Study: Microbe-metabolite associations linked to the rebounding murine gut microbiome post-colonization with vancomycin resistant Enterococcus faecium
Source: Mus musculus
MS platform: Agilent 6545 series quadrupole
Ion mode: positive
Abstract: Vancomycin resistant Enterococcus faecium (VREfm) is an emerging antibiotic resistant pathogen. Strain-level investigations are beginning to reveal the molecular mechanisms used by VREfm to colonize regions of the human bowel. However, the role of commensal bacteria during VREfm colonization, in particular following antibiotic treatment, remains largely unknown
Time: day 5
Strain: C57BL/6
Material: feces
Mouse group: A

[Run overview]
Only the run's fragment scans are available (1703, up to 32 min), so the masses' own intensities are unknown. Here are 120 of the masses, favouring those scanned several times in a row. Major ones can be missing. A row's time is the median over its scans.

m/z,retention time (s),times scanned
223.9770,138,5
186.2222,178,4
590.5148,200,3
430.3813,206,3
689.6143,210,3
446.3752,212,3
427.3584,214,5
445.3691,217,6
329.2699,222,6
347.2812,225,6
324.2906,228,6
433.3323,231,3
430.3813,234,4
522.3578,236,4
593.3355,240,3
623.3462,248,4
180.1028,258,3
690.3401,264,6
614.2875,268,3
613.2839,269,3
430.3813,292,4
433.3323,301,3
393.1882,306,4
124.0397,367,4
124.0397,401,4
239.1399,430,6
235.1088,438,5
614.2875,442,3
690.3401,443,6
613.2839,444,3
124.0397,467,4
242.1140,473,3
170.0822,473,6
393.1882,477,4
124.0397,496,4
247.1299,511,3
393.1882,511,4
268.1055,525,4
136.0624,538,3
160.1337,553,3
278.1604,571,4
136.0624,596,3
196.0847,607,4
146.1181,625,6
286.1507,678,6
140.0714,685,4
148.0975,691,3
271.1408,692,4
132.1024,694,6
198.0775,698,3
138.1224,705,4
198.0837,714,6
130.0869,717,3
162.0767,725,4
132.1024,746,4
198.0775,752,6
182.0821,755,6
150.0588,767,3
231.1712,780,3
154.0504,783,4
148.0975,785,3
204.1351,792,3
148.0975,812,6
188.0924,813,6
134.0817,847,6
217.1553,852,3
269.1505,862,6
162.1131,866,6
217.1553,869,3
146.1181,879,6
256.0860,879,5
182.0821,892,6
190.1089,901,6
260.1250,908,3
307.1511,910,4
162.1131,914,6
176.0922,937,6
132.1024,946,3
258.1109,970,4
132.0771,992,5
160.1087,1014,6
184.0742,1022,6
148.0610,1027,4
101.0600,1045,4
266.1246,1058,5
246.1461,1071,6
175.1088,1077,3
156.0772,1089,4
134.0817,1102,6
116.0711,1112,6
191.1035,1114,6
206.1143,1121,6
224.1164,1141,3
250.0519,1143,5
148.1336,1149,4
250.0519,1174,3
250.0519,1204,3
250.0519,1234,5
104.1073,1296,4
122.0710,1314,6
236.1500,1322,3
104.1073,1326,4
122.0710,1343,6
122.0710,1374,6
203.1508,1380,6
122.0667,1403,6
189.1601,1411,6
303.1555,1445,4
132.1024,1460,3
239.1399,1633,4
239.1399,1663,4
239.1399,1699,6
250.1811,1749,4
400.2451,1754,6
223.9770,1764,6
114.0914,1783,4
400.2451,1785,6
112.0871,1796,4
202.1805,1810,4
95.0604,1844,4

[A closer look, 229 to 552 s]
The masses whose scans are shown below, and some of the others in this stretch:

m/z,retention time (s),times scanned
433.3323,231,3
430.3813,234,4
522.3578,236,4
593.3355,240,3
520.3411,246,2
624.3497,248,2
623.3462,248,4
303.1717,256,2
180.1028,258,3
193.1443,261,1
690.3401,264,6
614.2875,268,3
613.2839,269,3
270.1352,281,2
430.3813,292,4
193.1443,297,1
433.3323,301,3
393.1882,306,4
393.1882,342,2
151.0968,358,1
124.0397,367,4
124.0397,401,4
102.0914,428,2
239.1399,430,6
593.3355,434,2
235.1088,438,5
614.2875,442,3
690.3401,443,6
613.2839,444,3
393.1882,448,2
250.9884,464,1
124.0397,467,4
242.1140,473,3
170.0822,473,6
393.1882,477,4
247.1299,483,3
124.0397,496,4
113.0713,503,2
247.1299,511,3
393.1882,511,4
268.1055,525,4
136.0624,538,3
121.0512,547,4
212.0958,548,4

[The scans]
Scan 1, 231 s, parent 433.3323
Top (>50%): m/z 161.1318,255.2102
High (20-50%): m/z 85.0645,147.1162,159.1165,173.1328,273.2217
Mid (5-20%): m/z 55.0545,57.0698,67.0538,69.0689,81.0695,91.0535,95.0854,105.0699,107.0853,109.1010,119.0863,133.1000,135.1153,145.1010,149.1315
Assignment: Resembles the [M+H]+ spectrum of Tigogenin (CC1CCC2(OC1)OC1CC3C4CCC5CC(O)CCC5(C)C4CCC3(C)C1C2C, m/z 417.3363); the precursor differs by +O. So [M+H]+ of C27H44O4. Most simply an extra oxygen (hydroxylated or oxidized form), position undetermined. The formula is firmer than the structure.
Peak formulas, by exact mass:
273.2217 C19H29O+ (loss of C8H16O3)
255.2102 C19H27+ (loss of C8H18O4)
173.1328 C13H17+
161.1318 C12H17+
159.1165 C12H15+
149.1315 C11H17+
147.1162 C11H15+
145.1010 C11H13+
133.1000 C10H13+
119.0863 C9H11+
109.1010 C8H13+
107.0853 C8H11+
105.0699 C8H9+
95.0854 C7H11+
91.0535 C7H7+
85.0645 C5H9O+
81.0695 C6H9+
69.0689 C5H9+
67.0538 C5H7+
55.0545 C4H7+

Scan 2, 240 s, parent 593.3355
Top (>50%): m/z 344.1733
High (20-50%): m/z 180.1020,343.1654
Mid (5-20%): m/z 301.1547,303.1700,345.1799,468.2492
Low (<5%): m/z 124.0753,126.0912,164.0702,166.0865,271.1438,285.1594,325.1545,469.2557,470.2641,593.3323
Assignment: C33H45N4O6+; most likely C33H44N4O6 as [M+H]+. No structure assigned. (p = 0.99). Class: Tetrapyrroles and derivatives.
Peak formulas, by exact mass:
593.3323 C33H45N4O6+ precursor
468.2492 C26H34N3O5+ (loss of C7H11NO)
345.1799 C19H25N2O4+
344.1733 C19H24N2O4+•
343.1654 C19H23N2O4+
303.1700 C17H23N2O3+
301.1547 C17H21N2O3+
285.1594 C17H21N2O2+
180.1020 C10H14NO2+
Possible structures for C33H44N4O6 [M+H]+ (probability):
Urobilinogen, CCC1=C(C)C(Cc2[nH]c(Cc3[nH]c(CC4NC(=O)C(C)=C4CC)c(C)c3CCC(=O)O)c(CCC(=O)O)c2C)NC1=O: 0.56
CCC=C(C)C(Cc1[nH]c(C=C2N=C(CC3NC(=O)C(C)=C3CC)C(C)=C2CCC(=O)O)c(CCC(=O)O)c1C)NC=O: 0.05
not listed: 0.39

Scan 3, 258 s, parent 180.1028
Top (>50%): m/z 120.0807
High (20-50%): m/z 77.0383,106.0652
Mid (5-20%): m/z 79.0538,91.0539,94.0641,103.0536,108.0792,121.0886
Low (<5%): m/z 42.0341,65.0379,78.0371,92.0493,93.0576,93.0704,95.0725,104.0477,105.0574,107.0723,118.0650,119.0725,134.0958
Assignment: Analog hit: 2-Hydroxy-N-phenylpropanamide | CC(O)C(=O)Nc1ccccc1 | [M+H]+ | delta +14.0157 | +CH2. Likely C10H13NO2, observed as [M+H]+. Most simply one more CH2 (methylated form or homolog), position undetermined. The scaffold is a hypothesis.
Peak formulas, by exact mass:
134.0958 C9H12N+ (loss of CH2O2)
120.0807 C8H10N+ (loss of C2H4O2)
118.0650 C8H8N+ (loss of C2H6O2)
106.0652 C7H8N+ (loss of C3H6O2)
103.0536 C8H7+ (loss of C2H7NO2)
94.0641 C6H8N+ (loss of C4H6O2)
93.0704 C7H9+ (loss of C3H5NO2)
92.0493 C6H6N+ (loss of C4H8O2)
91.0539 C7H7+ (loss of C3H7NO2)
79.0538 C6H7+ (loss of C4H7NO2)
77.0383 C6H5+ (loss of C4H9NO2)

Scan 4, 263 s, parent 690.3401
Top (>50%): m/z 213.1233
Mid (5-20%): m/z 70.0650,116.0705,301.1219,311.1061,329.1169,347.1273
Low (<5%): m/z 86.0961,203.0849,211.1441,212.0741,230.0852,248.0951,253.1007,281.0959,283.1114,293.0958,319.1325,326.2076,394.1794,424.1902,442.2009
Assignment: The ion is C30H52N5O11S+. (p = 0.91).
Peak formulas, by exact mass:
281.0959 C21H13O+
213.1233 C10H17N2O3+
116.0705 C5H10NO2+
70.0650 C4H8N+

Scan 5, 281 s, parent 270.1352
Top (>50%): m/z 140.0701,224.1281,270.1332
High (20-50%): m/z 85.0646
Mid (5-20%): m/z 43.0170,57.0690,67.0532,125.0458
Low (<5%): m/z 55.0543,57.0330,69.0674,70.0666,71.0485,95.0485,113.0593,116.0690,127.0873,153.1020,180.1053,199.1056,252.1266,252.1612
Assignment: C13H20NO5+; most likely C13H19NO5 as [M+H]+. No structure assigned. (p = 0.91).
Peak formulas, by exact mass:
270.1332 C13H20NO5+ precursor
224.1281 C12H18NO3+ (loss of CH2O2)
140.0701 C7H10NO2+ (loss of C6H10O3)
85.0646 C5H9O+ (loss of C8H11NO4)
67.0532 C5H7+
57.0690 C4H9+
43.0170 C2H3O+

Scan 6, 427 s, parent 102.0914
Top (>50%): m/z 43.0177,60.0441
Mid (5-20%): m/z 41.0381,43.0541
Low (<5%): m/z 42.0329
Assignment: The ion is C5H12NO+. (p = 0.99).
Peak formulas, by exact mass:
60.0441 C2H6NO+ (loss of C3H6)
43.0541 C3H7+ (loss of C2H5NO)
43.0177 C2H3O+ (loss of C3H9N)
42.0329 C2H4N+ (loss of C3H8O)
41.0381 C3H5+ (loss of C2H7NO)

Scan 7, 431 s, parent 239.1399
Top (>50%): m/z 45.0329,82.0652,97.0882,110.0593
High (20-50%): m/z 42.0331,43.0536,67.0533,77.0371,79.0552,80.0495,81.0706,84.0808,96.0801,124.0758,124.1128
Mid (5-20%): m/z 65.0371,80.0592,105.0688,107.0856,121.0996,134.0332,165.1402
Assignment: Tentative composition C12H19N2O3+. A better scan would help confirm this. (p = 0.74).
Peak formulas, by exact mass:
124.1128 C8H14N+ (loss of C4H5NO3)
124.0758 C7H10NO+ (loss of C5H9NO2)
110.0593 C6H8NO+ (loss of C6H11NO2)
107.0856 C8H11+ (loss of C4H8N2O3)
105.0688 C8H9+ (loss of C4H10N2O3)
96.0801 C6H10N+ (loss of C6H9NO3)
84.0808 C5H10N+ (loss of C7H9NO3)
82.0652 C5H8N+ (loss of C7H11NO3)
81.0706 C6H9+ (loss of C6H10N2O3)
80.0495 C5H6N+ (loss of C7H13NO3)
67.0533 C5H7+ (loss of C7H12N2O3)
45.0329 C2H5O+ (loss of C10H14N2O2)
43.0536 C3H7+ (loss of C9H12N2O3)
42.0331 C2H4N+ (loss of C10H15NO3)

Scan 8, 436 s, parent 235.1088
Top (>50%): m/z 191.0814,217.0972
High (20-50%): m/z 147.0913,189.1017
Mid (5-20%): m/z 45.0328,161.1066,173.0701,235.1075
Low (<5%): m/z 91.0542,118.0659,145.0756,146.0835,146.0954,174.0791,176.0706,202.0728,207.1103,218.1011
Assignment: C12H15N2O3+; most likely C12H14N2O3 as [M+H]+. No structure assigned. (p = 0.98). Class: Diazanaphthalenes.
Peak formulas, by exact mass:
235.1075 C12H15N2O3+ precursor
217.0972 C12H13N2O2+ (loss of H2O)
191.0814 C10H11N2O2+ (loss of C2H4O)
189.1017 C11H13N2O+ (loss of CH2O2)
173.0701 C10H9N2O+ (loss of C2H6O2)
161.1066 C10H13N2+ (loss of C2H2O3)
147.0913 C9H11N2+ (loss of C3H4O3)
145.0756 C9H9N2+ (loss of C3H6O3)
45.0328 C2H5O+ (loss of C10H10N2O2)
Possible structures for C12H14N2O3 [M+H]+ (probability):
4-(2-hydroxyethyl)-6,7-dimethyl-1H-quinoxaline-2,3-dione, Cc1cc2[nH]c(=O)c(=O)n(CCO)c2cc1C: 0.51
not listed: 0.49

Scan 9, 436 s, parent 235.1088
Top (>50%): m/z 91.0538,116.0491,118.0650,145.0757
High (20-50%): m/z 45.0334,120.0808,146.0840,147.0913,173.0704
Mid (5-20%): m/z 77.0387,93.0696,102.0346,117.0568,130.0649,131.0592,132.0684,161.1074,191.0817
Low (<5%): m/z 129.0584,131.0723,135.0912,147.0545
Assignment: C12H15N2O3+; most likely C12H14N2O3 as [M+H]+. No structure assigned. (p = 0.84).
Peak formulas, by exact mass:
191.0817 C10H11N2O2+ (loss of C2H4O)
173.0704 C10H9N2O+ (loss of C2H6O2)
161.1074 C10H13N2+ (loss of C2H2O3)
147.0913 C9H11N2+ (loss of C3H4O3)
147.0545 C8H7N2O+ (loss of C4H8O2)
146.0840 C9H10N2+•
145.0757 C9H9N2+ (loss of C3H6O3)
135.0912 C8H11N2+ (loss of C4H4O3)
131.0592 C8H7N2+ (loss of C4H8O3)
130.0649 C9H8N+ (loss of C3H7NO3)
120.0808 C8H10N+ (loss of C4H5NO3)
118.0650 C8H8N+ (loss of C4H7NO3)
116.0491 C8H6N+ (loss of C4H9NO3)
102.0346 C7H4N+ (loss of C5H11NO3)
93.0696 C7H9+ (loss of C5H6N2O3)
91.0538 C7H7+ (loss of C5H8N2O3)
77.0387 C6H5+ (loss of C6H10N2O3)
45.0334 C2H5O+ (loss of C10H10N2O2)
Possible structures for C12H14N2O3 [M+H]+ (probability):
4-(2-hydroxyethyl)-6,7-dimethyl-1H-quinoxaline-2,3-dione, Cc1cc2[nH]c(=O)c(=O)n(CCO)c2cc1C: 0.51
not listed: 0.49

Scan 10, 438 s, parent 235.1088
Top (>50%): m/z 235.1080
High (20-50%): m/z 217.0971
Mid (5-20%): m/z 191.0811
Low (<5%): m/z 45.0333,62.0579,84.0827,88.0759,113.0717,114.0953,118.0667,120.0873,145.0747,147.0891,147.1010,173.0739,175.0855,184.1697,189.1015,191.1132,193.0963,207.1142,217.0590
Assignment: [M+H]+ of C12H14N2O3; best candidate, uncertain: 4-(2-hydroxyethyl)-6,7-dimethyl-1H-quinoxaline-2,3-dione, Cc1cc2[nH]c(=O)c(=O)n(CCO)c2cc1C. A better scan would help confirm this. (p = 0.53).
Peak formulas, by exact mass:
235.1080 C12H15N2O3+ precursor
217.0971 C12H13N2O2+ (loss of H2O)
193.0963 C10H13N2O2+ (loss of C2H2O)
191.0811 C10H11N2O2+ (loss of C2H4O)
189.1015 C11H13N2O+ (loss of CH2O2)
175.0855 C10H11N2O+ (loss of C2H4O2)
88.0759 C4H10NO+ (loss of C8H5NO2)
Possible structures for C12H14N2O3 [M+H]+ (probability):
4-(2-hydroxyethyl)-6,7-dimethyl-1H-quinoxaline-2,3-dione, Cc1cc2[nH]c(=O)c(=O)n(CCO)c2cc1C: 0.53
not listed: 0.47

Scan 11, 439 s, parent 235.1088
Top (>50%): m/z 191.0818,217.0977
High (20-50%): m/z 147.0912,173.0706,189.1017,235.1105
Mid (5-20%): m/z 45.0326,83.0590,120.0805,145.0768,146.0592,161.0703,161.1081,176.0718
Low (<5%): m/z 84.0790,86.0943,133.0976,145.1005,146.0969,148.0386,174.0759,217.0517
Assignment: Tentatively 4-(2-hydroxyethyl)-6,7-dimethyl-1H-quinoxaline-2,3-dione, Cc1cc2[nH]c(=O)c(=O)n(CCO)c2cc1C or a related isomer (C12H14N2O3, [M+H]+). (p = 0.52).
Peak formulas, by exact mass:
217.0977 C12H13N2O2+ (loss of H2O)
191.0818 C10H11N2O2+ (loss of C2H4O)
189.1017 C11H13N2O+ (loss of CH2O2)
173.0706 C10H9N2O+ (loss of C2H6O2)
161.0703 C9H9N2O+ (loss of C3H6O2)
147.0912 C9H11N2+ (loss of C3H4O3)
146.0592 C9H8NO+ (loss of C3H7NO2)
145.1005 C11H13+ (loss of CH2N2O3)
120.0805 C8H10N+ (loss of C4H5NO3)
45.0326 C2H5O+ (loss of C10H10N2O2)
Possible structures for C12H14N2O3 [M+H]+ (probability):
4-(2-hydroxyethyl)-6,7-dimethyl-1H-quinoxaline-2,3-dione, Cc1cc2[nH]c(=O)c(=O)n(CCO)c2cc1C: 0.49
not listed: 0.51

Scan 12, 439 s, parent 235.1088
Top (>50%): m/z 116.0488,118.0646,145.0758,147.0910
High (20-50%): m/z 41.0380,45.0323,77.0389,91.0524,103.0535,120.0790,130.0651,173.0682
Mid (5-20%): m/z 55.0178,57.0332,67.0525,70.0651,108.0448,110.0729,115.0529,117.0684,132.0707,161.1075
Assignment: Tentatively 4-(2-hydroxyethyl)-6,7-dimethyl-1H-quinoxaline-2,3-dione, Cc1cc2[nH]c(=O)c(=O)n(CCO)c2cc1C or a related isomer (C12H14N2O3, [M+H]+). (p = 0.51).
Peak formulas, by exact mass:
161.1075 C10H13N2+ (loss of C2H2O3)
147.0910 C9H11N2+ (loss of C3H4O3)
145.0758 C9H9N2+ (loss of C3H6O3)
130.0651 C9H8N+ (loss of C3H7NO3)
118.0646 C8H8N+ (loss of C4H7NO3)
116.0488 C8H6N+ (loss of C4H9NO3)
108.0448 C6H6NO+ (loss of C6H9NO2)
103.0535 C8H7+ (loss of C4H8N2O3)
77.0389 C6H5+ (loss of C6H10N2O3)
70.0651 C4H8N+ (loss of C8H7NO3)
57.0332 C3H5O+ (loss of C9H10N2O2)
55.0178 C3H3O+ (loss of C9H12N2O2)
41.0380 C3H5+ (loss of C9H10N2O3)
Possible structures for C12H14N2O3 [M+H]+ (probability):
4-(2-hydroxyethyl)-6,7-dimethyl-1H-quinoxaline-2,3-dione, Cc1cc2[nH]c(=O)c(=O)n(CCO)c2cc1C: 0.48
not listed: 0.52

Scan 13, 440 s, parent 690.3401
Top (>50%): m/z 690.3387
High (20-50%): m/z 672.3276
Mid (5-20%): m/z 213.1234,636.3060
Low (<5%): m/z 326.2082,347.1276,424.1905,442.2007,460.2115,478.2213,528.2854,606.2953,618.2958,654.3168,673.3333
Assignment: C30H52N5O11S+; most likely C30H51N5O11S as [M+H]+. No structure assigned. A better scan would help confirm this. (p = 0.85).
Peak formulas, by exact mass:
690.3387 C30H52N5O11S+ precursor
672.3276 C30H50N5O10S+ (loss of H2O)
654.3168 C30H48N5O9S+ (loss of 2 H2O)
636.3060 C30H46N5O8S+ (loss of 3 H2O)
618.2958 C30H44N5O7S+
606.2953 C29H44N5O7S+
213.1234 C10H17N2O3+
Possible structures for C30H51N5O11S [M+H]+ (probability):
CSCCC(NCC(=O)C(O)C(O)C(O)CO)C(=O)NC(C)C(=O)NC(CC(C)C)C(=O)N1CCCC1C(=O)N1CCCC1C(=O)O (in silico): 0.16
not listed: 0.84

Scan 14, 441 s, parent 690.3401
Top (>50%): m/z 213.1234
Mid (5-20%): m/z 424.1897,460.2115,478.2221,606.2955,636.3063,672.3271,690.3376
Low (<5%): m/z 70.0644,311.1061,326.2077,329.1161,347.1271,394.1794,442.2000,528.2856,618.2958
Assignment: C30H52N5O11S+; most likely C30H51N5O11S as [M+H]+. No structure assigned. A better scan would help confirm this. (p = 0.85).
Peak formulas, by exact mass:
690.3376 C30H52N5O11S+ precursor
672.3271 C30H50N5O10S+ (loss of H2O)
636.3063 C30H46N5O8S+ (loss of 3 H2O)
606.2955 C29H44N5O7S+
442.2000 C20H32N3O6S+
424.1897 C20H30N3O5S+
326.2077 C16H28N3O4+
213.1234 C10H17N2O3+
Possible structures for C30H51N5O11S [M+H]+ (probability):
CSCCC(NCC(=O)C(O)C(O)C(O)CO)C(=O)NC(C)C(=O)NC(CC(C)C)C(=O)N1CCCC1C(=O)N1CCCC1C(=O)O (in silico): 0.16
not listed: 0.84

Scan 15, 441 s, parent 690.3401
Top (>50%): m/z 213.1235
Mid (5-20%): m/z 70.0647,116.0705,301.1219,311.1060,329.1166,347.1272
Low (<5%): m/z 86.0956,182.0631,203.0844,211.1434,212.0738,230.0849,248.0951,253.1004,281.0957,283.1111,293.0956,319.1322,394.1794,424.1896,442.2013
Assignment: The ion is C30H52N5O11S+. (p = 0.91).
Peak formulas, by exact mass:
213.1235 C10H17N2O3+
116.0705 C5H10NO2+
70.0647 C4H8N+

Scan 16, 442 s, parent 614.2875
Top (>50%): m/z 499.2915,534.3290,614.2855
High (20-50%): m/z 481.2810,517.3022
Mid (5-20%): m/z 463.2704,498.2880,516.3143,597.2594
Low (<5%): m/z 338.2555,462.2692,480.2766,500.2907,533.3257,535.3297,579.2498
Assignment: The ion is C26H49N2O10S2+. What was isolated is the M+1 isotope of that ion.

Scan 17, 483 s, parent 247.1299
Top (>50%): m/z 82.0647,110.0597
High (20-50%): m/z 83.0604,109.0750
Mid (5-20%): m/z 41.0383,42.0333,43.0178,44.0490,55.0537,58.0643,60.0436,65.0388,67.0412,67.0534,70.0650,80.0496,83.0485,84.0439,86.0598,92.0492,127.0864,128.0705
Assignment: C10H19N2O5+; most likely C10H18N2O5 as [M+H]+. No structure assigned. (p = 0.97).
Peak formulas, by exact mass:
128.0705 C6H10NO2+ (loss of C4H9NO3)
127.0864 C6H11N2O+ (loss of C4H8O4)
110.0597 C6H8NO+ (loss of C4H11NO4)
109.0750 C6H9N2+ (loss of C4H10O5)
92.0492 C6H6N+
86.0598 C4H8NO+ (loss of C6H11NO4)
84.0439 C4H6NO+ (loss of C6H13NO4)
83.0604 C4H7N2+ (loss of C6H12O5)
83.0485 C5H7O+ (loss of C5H12N2O4)
82.0647 C5H8N+ (loss of C5H11NO5)
80.0496 C5H6N+ (loss of C5H13NO5)
70.0650 C4H8N+ (loss of C6H11NO5)
67.0534 C5H7+ (loss of C5H12N2O5)
65.0388 C5H5+ (loss of C5H14N2O5)
60.0436 C2H6NO+ (loss of C8H13NO4)
58.0643 C3H8N+ (loss of C7H11NO5)
55.0537 C4H7+ (loss of C6H12N2O5)
44.0490 C2H6N+
43.0178 C2H3O+
42.0333 C2H4N+
41.0383 C3H5+
Possible structures for C10H18N2O5 [M+H]+ (probability):
2,4-diacetamido-2,4,6-trideoxy-altrose, CC(=O)NC1C(C)OC(O)C(NC(C)=O)C1O: 0.47
CC(=O)NC1C(O)OC(C)C(O)C1NC(C)=O: 0.06
CC(=O)NC(C(O)O)C1OC(C)C1NC(C)=O: 0.05
not listed: 0.42

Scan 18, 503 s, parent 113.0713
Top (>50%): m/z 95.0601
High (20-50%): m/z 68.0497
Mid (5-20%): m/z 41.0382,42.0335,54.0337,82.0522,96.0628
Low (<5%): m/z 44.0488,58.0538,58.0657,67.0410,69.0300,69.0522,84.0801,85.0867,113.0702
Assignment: C5H9N2O+; most likely C5H8N2O as [M+H]+. No structure assigned. (p = 0.94). Class: Azoles.
Peak formulas, by exact mass:
113.0702 C5H9N2O+ precursor
95.0601 C5H7N2+ (loss of H2O)
68.0497 C4H6N+ (loss of CH3NO)
54.0337 C3H4N+ (loss of C2H5NO)
42.0335 C2H4N+ (loss of C3H5NO)
41.0382 C3H5+ (loss of C2H4N2O)
Possible structures for C5H8N2O [M+H]+ (probability):
OCCc1c[nH]cn1: 0.25
not listed: 0.75

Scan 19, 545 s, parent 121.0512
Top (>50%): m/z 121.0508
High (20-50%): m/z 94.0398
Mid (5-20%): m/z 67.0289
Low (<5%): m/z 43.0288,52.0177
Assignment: [M+H]+ of C5H4N4, probably Purine, c1ncc2nc[nH]c2n1. (p = 0.86).
Peak formulas, by exact mass:
121.0508 C5H5N4+ precursor
94.0398 C4H4N3+ (loss of HCN)
67.0289 C3H3N2+ (loss of C2H2N2)
52.0177 C3H2N+ (loss of C2H3N3)
Possible structures for C5H4N4 [M+H]+ (probability):
Purine, c1ncc2nc[nH]c2n1: 0.86
not listed: 0.14

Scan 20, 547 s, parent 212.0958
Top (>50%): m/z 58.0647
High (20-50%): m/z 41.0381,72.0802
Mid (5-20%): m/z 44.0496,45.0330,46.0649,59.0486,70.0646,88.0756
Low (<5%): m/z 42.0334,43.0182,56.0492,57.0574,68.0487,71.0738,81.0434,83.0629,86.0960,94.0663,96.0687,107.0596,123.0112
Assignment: [M]+ of C7H18NO4S, probably C[N+](C)(CCO)CCCS(=O)(=O)[O-]. (p = 0.81). Class: Organic sulfonic acids and derivatives.
Peak formulas, by exact mass:
123.0112 C3H7O3S+ (loss of C4H11NO)
88.0756 C4H10NO+ (loss of C3H8O3S)
72.0802 C4H10N+ (loss of C3H8O4S)
70.0646 C4H8N+
59.0486 C3H7O+ (loss of C4H11NO3S)
58.0647 C3H8N+ dimethyliminium
56.0492 C3H6N+
46.0649 C2H8N+ (loss of C5H10O4S)
45.0330 C2H5O+ (loss of C5H13NO3S)
44.0496 C2H6N+ (loss of C5H12O4S)
42.0334 C2H4N+
41.0381 C3H5+
Possible structures for C7H17NO4S [M]+ (probability):
C[N+](C)(CCO)CCCS(=O)(=O)[O-]: 0.81
not listed: 0.19

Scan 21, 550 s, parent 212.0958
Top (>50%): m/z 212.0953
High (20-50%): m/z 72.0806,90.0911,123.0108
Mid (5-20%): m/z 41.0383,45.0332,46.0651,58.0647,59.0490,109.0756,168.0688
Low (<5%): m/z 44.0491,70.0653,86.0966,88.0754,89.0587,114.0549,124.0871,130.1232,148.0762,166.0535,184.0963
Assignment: The ion is C7H18NO4S+. (p = 1.00). Class: Organic sulfonic acids and derivatives.
Peak formulas, by exact mass:
212.0953 C7H18NO4S+ precursor
168.0688 C5H14NO3S+ (loss of C2H4O)
166.0535 C5H12NO3S+ (loss of C2H6O)
123.0108 C3H7O3S+ (loss of C4H11NO)
90.0911 C4H12NO+ (loss of C3H6O3S)
88.0754 C4H10NO+ (loss of C3H8O3S)
72.0806 C4H10N+ (loss of C3H8O4S)
70.0653 C4H8N+
59.0490 C3H7O+ (loss of C4H11NO3S)
58.0647 C3H8N+ (loss of C4H10O4S)
46.0651 C2H8N+ (loss of C5H10O4S)
45.0332 C2H5O+ (loss of C5H13NO3S)
41.0383 C3H5+

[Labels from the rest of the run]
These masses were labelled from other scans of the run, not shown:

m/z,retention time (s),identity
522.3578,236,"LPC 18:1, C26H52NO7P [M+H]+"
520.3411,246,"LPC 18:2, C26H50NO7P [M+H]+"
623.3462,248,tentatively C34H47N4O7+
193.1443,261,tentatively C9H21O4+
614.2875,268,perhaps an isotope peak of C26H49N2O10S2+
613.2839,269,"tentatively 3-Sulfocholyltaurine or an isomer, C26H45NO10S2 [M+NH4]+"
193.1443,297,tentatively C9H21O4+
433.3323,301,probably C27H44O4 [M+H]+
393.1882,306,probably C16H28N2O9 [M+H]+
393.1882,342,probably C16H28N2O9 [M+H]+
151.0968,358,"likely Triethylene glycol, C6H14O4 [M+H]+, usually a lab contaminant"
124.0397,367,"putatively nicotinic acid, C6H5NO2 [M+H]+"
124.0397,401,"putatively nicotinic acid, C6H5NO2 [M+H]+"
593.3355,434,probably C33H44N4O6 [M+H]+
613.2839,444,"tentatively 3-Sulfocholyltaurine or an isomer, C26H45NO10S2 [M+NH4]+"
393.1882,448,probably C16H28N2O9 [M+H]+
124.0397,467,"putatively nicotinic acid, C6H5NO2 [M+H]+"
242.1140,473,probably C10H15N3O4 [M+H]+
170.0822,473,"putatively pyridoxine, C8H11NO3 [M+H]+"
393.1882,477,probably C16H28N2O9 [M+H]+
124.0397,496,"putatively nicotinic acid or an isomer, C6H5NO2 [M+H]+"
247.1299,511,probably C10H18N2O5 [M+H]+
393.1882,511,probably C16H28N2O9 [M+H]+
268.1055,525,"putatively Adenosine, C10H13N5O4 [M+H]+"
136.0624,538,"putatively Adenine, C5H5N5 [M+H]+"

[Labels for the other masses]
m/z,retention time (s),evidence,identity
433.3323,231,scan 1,probably C27H44O4 [M+H]+
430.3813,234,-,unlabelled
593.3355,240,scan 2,probably C33H44N4O6 [M+H]+
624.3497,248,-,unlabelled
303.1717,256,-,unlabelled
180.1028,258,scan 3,probably C10H13NO2 [M+H]+
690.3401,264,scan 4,C30H52N5O11S+
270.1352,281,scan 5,probably C13H19NO5 [M+H]+
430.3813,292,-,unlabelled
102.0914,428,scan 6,C5H12NO+
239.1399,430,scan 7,tentatively C12H19N2O3+
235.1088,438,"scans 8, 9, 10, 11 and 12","tentatively 4-(2-hydroxyethyl)-6,7-dimethyl-1H-quinoxaline-2,3-dione, C12H14N2O3 [M+H]+"
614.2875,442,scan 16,perhaps an isotope peak of C26H49N2O10S2+
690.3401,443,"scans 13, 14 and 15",probably C30H51N5O11S [M+H]+
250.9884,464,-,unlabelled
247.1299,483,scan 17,probably C10H18N2O5 [M+H]+
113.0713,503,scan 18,probably C5H8N2O [M+H]+
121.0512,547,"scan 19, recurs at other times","likely Purine, C5H4N4 [M+H]+ (perhaps background, or a peak's tail)"
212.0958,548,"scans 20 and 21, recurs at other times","likely C[N+](C)(CCO)CCCS(=O)(=O)[O-], C7H18NO4S [M]+, usually a lab contaminant (perhaps background, or a peak's tail)"